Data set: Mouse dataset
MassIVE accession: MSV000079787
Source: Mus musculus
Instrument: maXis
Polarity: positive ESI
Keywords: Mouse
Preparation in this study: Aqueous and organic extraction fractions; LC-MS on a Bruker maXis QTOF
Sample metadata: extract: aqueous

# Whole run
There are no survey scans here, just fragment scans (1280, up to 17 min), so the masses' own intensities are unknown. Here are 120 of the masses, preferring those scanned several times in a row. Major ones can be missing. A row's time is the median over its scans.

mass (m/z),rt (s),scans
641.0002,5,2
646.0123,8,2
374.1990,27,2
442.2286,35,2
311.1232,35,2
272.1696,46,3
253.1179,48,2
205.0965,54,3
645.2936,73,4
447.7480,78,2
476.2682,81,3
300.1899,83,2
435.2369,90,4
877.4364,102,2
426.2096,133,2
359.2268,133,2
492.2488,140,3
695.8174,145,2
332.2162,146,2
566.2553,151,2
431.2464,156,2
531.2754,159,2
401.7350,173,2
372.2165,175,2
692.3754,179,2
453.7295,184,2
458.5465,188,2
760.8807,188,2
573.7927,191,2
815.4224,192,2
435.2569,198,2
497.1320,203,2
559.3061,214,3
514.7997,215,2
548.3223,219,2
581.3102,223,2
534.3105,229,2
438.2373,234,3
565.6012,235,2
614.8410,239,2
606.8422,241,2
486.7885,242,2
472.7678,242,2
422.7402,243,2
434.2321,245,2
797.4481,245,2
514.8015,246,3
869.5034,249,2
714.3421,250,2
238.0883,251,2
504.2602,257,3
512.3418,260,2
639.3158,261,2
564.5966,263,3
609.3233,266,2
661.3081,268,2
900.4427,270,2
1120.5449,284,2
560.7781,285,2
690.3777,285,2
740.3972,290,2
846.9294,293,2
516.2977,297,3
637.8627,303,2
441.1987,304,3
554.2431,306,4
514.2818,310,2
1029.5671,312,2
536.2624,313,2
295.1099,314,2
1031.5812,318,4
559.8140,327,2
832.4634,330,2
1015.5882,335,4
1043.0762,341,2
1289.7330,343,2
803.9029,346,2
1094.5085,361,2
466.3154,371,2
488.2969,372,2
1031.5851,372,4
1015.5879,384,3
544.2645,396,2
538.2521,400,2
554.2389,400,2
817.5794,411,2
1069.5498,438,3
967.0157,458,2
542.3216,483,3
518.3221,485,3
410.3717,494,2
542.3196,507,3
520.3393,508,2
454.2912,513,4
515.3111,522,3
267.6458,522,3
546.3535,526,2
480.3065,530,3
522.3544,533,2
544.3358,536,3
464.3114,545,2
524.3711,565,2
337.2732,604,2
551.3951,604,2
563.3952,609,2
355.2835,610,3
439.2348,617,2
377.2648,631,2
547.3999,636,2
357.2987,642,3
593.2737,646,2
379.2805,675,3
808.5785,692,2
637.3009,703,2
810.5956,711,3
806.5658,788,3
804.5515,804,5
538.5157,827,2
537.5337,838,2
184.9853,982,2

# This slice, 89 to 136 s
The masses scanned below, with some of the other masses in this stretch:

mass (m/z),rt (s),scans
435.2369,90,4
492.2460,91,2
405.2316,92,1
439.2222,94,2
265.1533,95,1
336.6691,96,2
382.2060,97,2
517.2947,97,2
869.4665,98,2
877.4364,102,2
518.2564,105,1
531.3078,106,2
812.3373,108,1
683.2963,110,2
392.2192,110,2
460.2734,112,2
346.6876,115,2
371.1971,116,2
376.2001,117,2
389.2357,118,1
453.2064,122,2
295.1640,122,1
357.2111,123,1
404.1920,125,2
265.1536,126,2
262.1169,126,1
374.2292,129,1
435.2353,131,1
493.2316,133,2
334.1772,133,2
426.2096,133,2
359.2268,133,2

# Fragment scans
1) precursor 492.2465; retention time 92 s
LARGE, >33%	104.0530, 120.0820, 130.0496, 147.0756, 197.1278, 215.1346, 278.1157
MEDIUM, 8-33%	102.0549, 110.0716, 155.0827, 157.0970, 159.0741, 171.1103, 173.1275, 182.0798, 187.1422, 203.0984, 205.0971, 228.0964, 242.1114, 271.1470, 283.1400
Fragments with one fitting formula: 173.1275 C8H17N2O2+, 157.0970 C7H13N2O2+, 147.0756 C5H11N2O3+, 130.0496 C5H8NO3+, 102.0549 C4H8NO2+.

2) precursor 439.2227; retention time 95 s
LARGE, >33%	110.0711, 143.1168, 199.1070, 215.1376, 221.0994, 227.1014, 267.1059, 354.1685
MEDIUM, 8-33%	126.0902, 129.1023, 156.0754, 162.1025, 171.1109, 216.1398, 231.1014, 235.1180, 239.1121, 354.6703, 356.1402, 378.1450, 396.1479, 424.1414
Fragments with one fitting formula: 110.0711 C5H8N3+. Possible markers: 110.0711 (histidine immonium).

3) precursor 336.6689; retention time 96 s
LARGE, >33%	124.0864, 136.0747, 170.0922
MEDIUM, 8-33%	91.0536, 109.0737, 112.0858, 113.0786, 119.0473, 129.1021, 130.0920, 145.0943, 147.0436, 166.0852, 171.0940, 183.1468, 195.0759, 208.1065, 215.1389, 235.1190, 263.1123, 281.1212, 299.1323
Fragments with one fitting formula: 124.0864 C6H10N3+, 112.0858 C5H10N3+, 91.0536 C7H7+. Possible markers: 91.0536 (benzyl or tropylium).

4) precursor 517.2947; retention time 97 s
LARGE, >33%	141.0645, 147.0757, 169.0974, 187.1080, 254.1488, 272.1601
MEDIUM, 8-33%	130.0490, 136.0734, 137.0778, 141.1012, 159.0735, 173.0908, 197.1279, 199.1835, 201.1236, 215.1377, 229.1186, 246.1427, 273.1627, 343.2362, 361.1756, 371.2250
Fragments with one fitting formula: 173.0908 C7H13N2O3+, 147.0757 C5H11N2O3+, 130.0490 C5H8NO3+.

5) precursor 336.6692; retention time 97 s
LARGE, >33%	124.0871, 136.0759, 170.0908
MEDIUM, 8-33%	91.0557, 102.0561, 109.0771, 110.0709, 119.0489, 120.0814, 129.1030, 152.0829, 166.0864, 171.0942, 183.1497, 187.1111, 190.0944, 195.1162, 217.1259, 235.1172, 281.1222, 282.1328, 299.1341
Fragments with one fitting formula: 110.0709 C5H8N3+. Possible markers: 110.0709 (histidine immonium).

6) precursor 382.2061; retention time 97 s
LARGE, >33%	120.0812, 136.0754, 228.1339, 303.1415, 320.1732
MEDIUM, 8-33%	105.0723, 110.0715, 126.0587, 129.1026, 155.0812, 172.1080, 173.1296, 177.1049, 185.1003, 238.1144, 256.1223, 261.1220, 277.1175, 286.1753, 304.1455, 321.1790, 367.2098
Fragments with one fitting formula: 155.0812 C7H11N2O2+, 136.0754 C8H10NO+. Possible markers: 136.0754 (tyrosine immonium).

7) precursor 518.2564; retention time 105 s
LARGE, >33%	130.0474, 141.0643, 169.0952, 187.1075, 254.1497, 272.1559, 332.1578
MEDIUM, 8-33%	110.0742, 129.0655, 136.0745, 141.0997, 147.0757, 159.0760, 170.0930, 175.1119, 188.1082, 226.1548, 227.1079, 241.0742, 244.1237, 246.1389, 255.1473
Fragments with one fitting formula: 159.0760 C6H11N2O3+, 147.0757 C5H11N2O3+, 129.0655 C5H9N2O2+.

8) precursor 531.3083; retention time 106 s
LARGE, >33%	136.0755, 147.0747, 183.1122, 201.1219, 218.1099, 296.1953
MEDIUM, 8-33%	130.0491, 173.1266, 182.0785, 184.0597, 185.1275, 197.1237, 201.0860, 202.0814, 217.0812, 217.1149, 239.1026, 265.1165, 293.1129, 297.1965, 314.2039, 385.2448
Fragments with one fitting formula: 136.0755 C8H10NO+, 130.0491 C5H8NO3+. Possible markers: 136.0755 (tyrosine immonium).

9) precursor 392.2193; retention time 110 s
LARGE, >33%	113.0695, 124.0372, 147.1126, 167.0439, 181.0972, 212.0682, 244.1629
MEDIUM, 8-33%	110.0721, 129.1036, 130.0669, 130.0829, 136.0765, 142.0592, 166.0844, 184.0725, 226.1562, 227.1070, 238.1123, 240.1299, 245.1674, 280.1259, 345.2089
Fragments with one fitting formula: 147.1126 C6H15N2O2+.

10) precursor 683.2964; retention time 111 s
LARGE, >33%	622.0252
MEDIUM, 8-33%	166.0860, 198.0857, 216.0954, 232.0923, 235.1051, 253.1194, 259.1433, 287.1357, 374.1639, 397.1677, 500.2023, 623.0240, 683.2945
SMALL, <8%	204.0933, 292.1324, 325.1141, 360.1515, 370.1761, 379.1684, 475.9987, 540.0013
Fragments with one fitting formula: 166.0860 C9H12NO2+.

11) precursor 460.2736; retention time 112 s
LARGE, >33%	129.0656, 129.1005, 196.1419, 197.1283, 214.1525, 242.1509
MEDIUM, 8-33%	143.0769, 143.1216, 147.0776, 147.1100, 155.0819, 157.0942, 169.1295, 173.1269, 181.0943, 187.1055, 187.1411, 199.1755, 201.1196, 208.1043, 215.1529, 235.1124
Ion C20H38N5O7+, likely [M+H]+ of C20H37N5O7; structure open. This scan alone may not settle the call.
Annotated peaks:
129.0656 = C5H9N2O2+
147.0776 = C8H9N3+•
173.1269 = C8H17N2O2+
197.1283 = C10H17N2O2+
215.1529 = C14H19N2+

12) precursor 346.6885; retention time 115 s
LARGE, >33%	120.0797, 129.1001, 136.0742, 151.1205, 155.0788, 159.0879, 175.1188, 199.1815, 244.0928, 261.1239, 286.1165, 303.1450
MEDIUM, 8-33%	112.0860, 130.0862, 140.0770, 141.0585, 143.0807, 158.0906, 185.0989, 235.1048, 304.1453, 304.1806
Fragments with one fitting formula: 143.0807 C6H11N2O2+, 130.0862 C6H12NO2+, 112.0860 C5H10N3+.

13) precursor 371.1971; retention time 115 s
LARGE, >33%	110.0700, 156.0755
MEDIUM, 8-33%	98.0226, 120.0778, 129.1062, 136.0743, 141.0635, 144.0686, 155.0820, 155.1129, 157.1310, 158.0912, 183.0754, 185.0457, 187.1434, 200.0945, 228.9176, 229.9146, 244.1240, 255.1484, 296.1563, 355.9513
Fragments with one fitting formula: 158.0912 C6H12N3O2+, 156.0755 C6H10N3O2+.

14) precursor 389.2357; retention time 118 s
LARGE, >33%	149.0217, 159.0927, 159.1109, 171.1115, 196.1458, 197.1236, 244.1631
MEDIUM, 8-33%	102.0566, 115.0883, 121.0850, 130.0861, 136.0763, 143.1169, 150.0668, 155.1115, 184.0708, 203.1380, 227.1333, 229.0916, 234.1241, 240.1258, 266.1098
Fragments with one fitting formula: 143.1169 C7H15N2O+, 130.0861 C6H12NO2+, 121.0850 C5H13O3+.

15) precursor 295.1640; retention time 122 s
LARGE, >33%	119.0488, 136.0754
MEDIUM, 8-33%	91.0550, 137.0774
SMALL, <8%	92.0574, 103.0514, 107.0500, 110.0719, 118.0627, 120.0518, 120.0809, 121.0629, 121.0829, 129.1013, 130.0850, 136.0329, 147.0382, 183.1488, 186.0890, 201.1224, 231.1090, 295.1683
H-Tyr-Leu-OH, CC(C)CC(NC(=O)C(N)Cc1ccc(O)cc1)C(=O)O or a close isomer (C15H22N2O4, [M+H]+). Likely class: Carboxylic acids and derivatives.
Annotated peaks:
119.0488 = C8H7O+ loss of C7H16N2O3
136.0754 = C8H10NO+ loss of C7H13NO3
Structure candidates for C15H22N2O4 [M+H]+, most likely first:
H-Tyr-Leu-OH, CC(C)CC(NC(=O)C(N)Cc1ccc(O)cc1)C(=O)O 0.39
H-Tyr-Ile-OH, CCC(C)C(NC(=O)C(N)Cc1ccc(O)cc1)C(=O)O 0.09
other 0.52

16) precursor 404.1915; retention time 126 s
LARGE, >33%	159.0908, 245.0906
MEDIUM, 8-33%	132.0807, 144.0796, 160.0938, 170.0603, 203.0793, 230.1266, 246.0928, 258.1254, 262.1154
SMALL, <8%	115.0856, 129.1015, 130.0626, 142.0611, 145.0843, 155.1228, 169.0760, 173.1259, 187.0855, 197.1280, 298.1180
Ion C19H26N5O5+, likely [M+H]+ of C19H25N5O5; structure open. Likely class: Polypeptides.
Annotated peaks:
115.0856 = C5H11N2O+
132.0807 = C9H10N+
144.0796 = C10H10N+
159.0908 = C10H11N2+
169.0760 = C11H9N2+
187.0855 = C11H11N2O+
197.1280 = C10H17N2O2+
245.0906 = C13H13N2O3+ loss of C6H13N3O2
298.1180 = C16H16N3O3+ loss of C3H10N2O2
Structure candidates for C19H25N5O5 [M+H]+, most likely first:
CC(N)C(=O)NC(C)C(=O)NC(Cc1c[nH]c2ccccc12)C(=O)NCC(=O)O (in silico) 0.22
other 0.78

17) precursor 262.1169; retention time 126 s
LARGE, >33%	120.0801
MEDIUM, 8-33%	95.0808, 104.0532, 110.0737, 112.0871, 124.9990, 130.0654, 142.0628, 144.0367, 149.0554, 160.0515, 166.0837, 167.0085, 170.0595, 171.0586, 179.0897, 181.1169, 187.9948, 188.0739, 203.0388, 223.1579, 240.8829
Not annotated.

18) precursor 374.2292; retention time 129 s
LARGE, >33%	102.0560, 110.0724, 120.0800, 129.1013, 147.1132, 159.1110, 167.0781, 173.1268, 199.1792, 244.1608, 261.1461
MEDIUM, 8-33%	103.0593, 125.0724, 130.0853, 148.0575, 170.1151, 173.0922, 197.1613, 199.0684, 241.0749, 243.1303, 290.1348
Fragments with one fitting formula: 130.0853 C6H12NO2+.

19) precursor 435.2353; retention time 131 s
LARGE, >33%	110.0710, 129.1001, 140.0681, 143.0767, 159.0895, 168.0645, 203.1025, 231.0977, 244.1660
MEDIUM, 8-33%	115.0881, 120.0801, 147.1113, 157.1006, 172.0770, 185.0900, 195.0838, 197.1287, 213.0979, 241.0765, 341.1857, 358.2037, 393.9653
Fragments with one fitting formula: 168.0645 C8H10NO3+, 157.1006 C12H13+, 110.0710 C5H8N3+. Possible markers: 110.0710 (histidine immonium).

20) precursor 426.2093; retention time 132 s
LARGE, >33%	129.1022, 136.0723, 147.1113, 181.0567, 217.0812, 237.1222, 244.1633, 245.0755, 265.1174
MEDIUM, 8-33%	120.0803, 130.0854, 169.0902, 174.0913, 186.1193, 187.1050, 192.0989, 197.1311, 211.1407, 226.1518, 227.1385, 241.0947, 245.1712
Fragments with one fitting formula: 130.0854 C6H12NO2+.

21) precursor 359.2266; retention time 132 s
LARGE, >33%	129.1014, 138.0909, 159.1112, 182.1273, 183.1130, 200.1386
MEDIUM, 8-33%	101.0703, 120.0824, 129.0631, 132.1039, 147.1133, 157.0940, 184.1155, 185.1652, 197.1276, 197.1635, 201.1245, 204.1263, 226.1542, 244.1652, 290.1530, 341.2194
Fragments with one fitting formula: 138.0909 C8H12NO+, 101.0703 C4H9N2O+.

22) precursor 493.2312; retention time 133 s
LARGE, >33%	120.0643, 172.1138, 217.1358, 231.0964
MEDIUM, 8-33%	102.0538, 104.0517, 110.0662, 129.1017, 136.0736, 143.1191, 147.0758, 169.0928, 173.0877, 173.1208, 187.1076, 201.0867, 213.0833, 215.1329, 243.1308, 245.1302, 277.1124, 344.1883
Ion C20H37N4O8S+, likely [M+H]+ of C20H36N4O8S; structure open. This scan alone may not settle the call.
Annotated peaks:
102.0538 = C4H8NO2+
104.0517 = C4H10NS+
120.0643 = C4H10NO3+
136.0736 = C6H8N4+•
147.0758 = C5H11N2O3+
172.1138 = C9H18NS+
187.1076 = C8H15N2O3+
201.0867 = C8H13N2O4+
217.1358 = C10H21N2OS+
231.0964 = C9H15N2O5+
245.1302 = C11H21N2O2S+
277.1124 = C9H17N4O6+
344.1883 = C17H30NO4S+ loss of C3H7N3O4

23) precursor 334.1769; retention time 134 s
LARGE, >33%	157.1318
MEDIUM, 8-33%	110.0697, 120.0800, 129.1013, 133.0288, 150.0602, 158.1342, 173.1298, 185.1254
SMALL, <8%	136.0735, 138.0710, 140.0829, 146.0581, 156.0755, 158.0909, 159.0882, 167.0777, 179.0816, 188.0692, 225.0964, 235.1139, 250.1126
Fragments with one fitting formula: 156.0755 C6H10N3O2+.

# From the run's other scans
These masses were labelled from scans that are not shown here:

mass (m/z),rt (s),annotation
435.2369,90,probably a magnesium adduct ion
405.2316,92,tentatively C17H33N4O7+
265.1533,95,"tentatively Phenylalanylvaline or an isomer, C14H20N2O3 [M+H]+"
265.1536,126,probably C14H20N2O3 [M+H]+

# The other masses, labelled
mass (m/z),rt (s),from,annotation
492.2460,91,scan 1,unknown
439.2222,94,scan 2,unknown
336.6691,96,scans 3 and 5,unknown
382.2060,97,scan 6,unknown
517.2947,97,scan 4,unknown
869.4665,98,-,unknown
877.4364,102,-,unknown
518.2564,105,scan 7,unknown
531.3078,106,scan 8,unknown
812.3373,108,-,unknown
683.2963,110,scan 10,unknown
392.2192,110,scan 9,unknown
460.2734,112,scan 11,probably C20H37N5O7 [M+H]+
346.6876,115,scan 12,unknown
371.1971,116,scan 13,unknown
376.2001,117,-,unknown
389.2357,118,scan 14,unknown
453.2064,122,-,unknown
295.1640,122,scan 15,"H-Tyr-Leu-OH or an isomer, C15H22N2O4 [M+H]+"
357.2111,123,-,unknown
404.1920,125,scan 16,probably C19H25N5O5 [M+H]+
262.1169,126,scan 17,unknown
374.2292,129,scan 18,unknown
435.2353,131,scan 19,unknown
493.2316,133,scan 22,probably C20H36N4O8S [M+H]+
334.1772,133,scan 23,unknown
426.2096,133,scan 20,unknown
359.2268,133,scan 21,unknown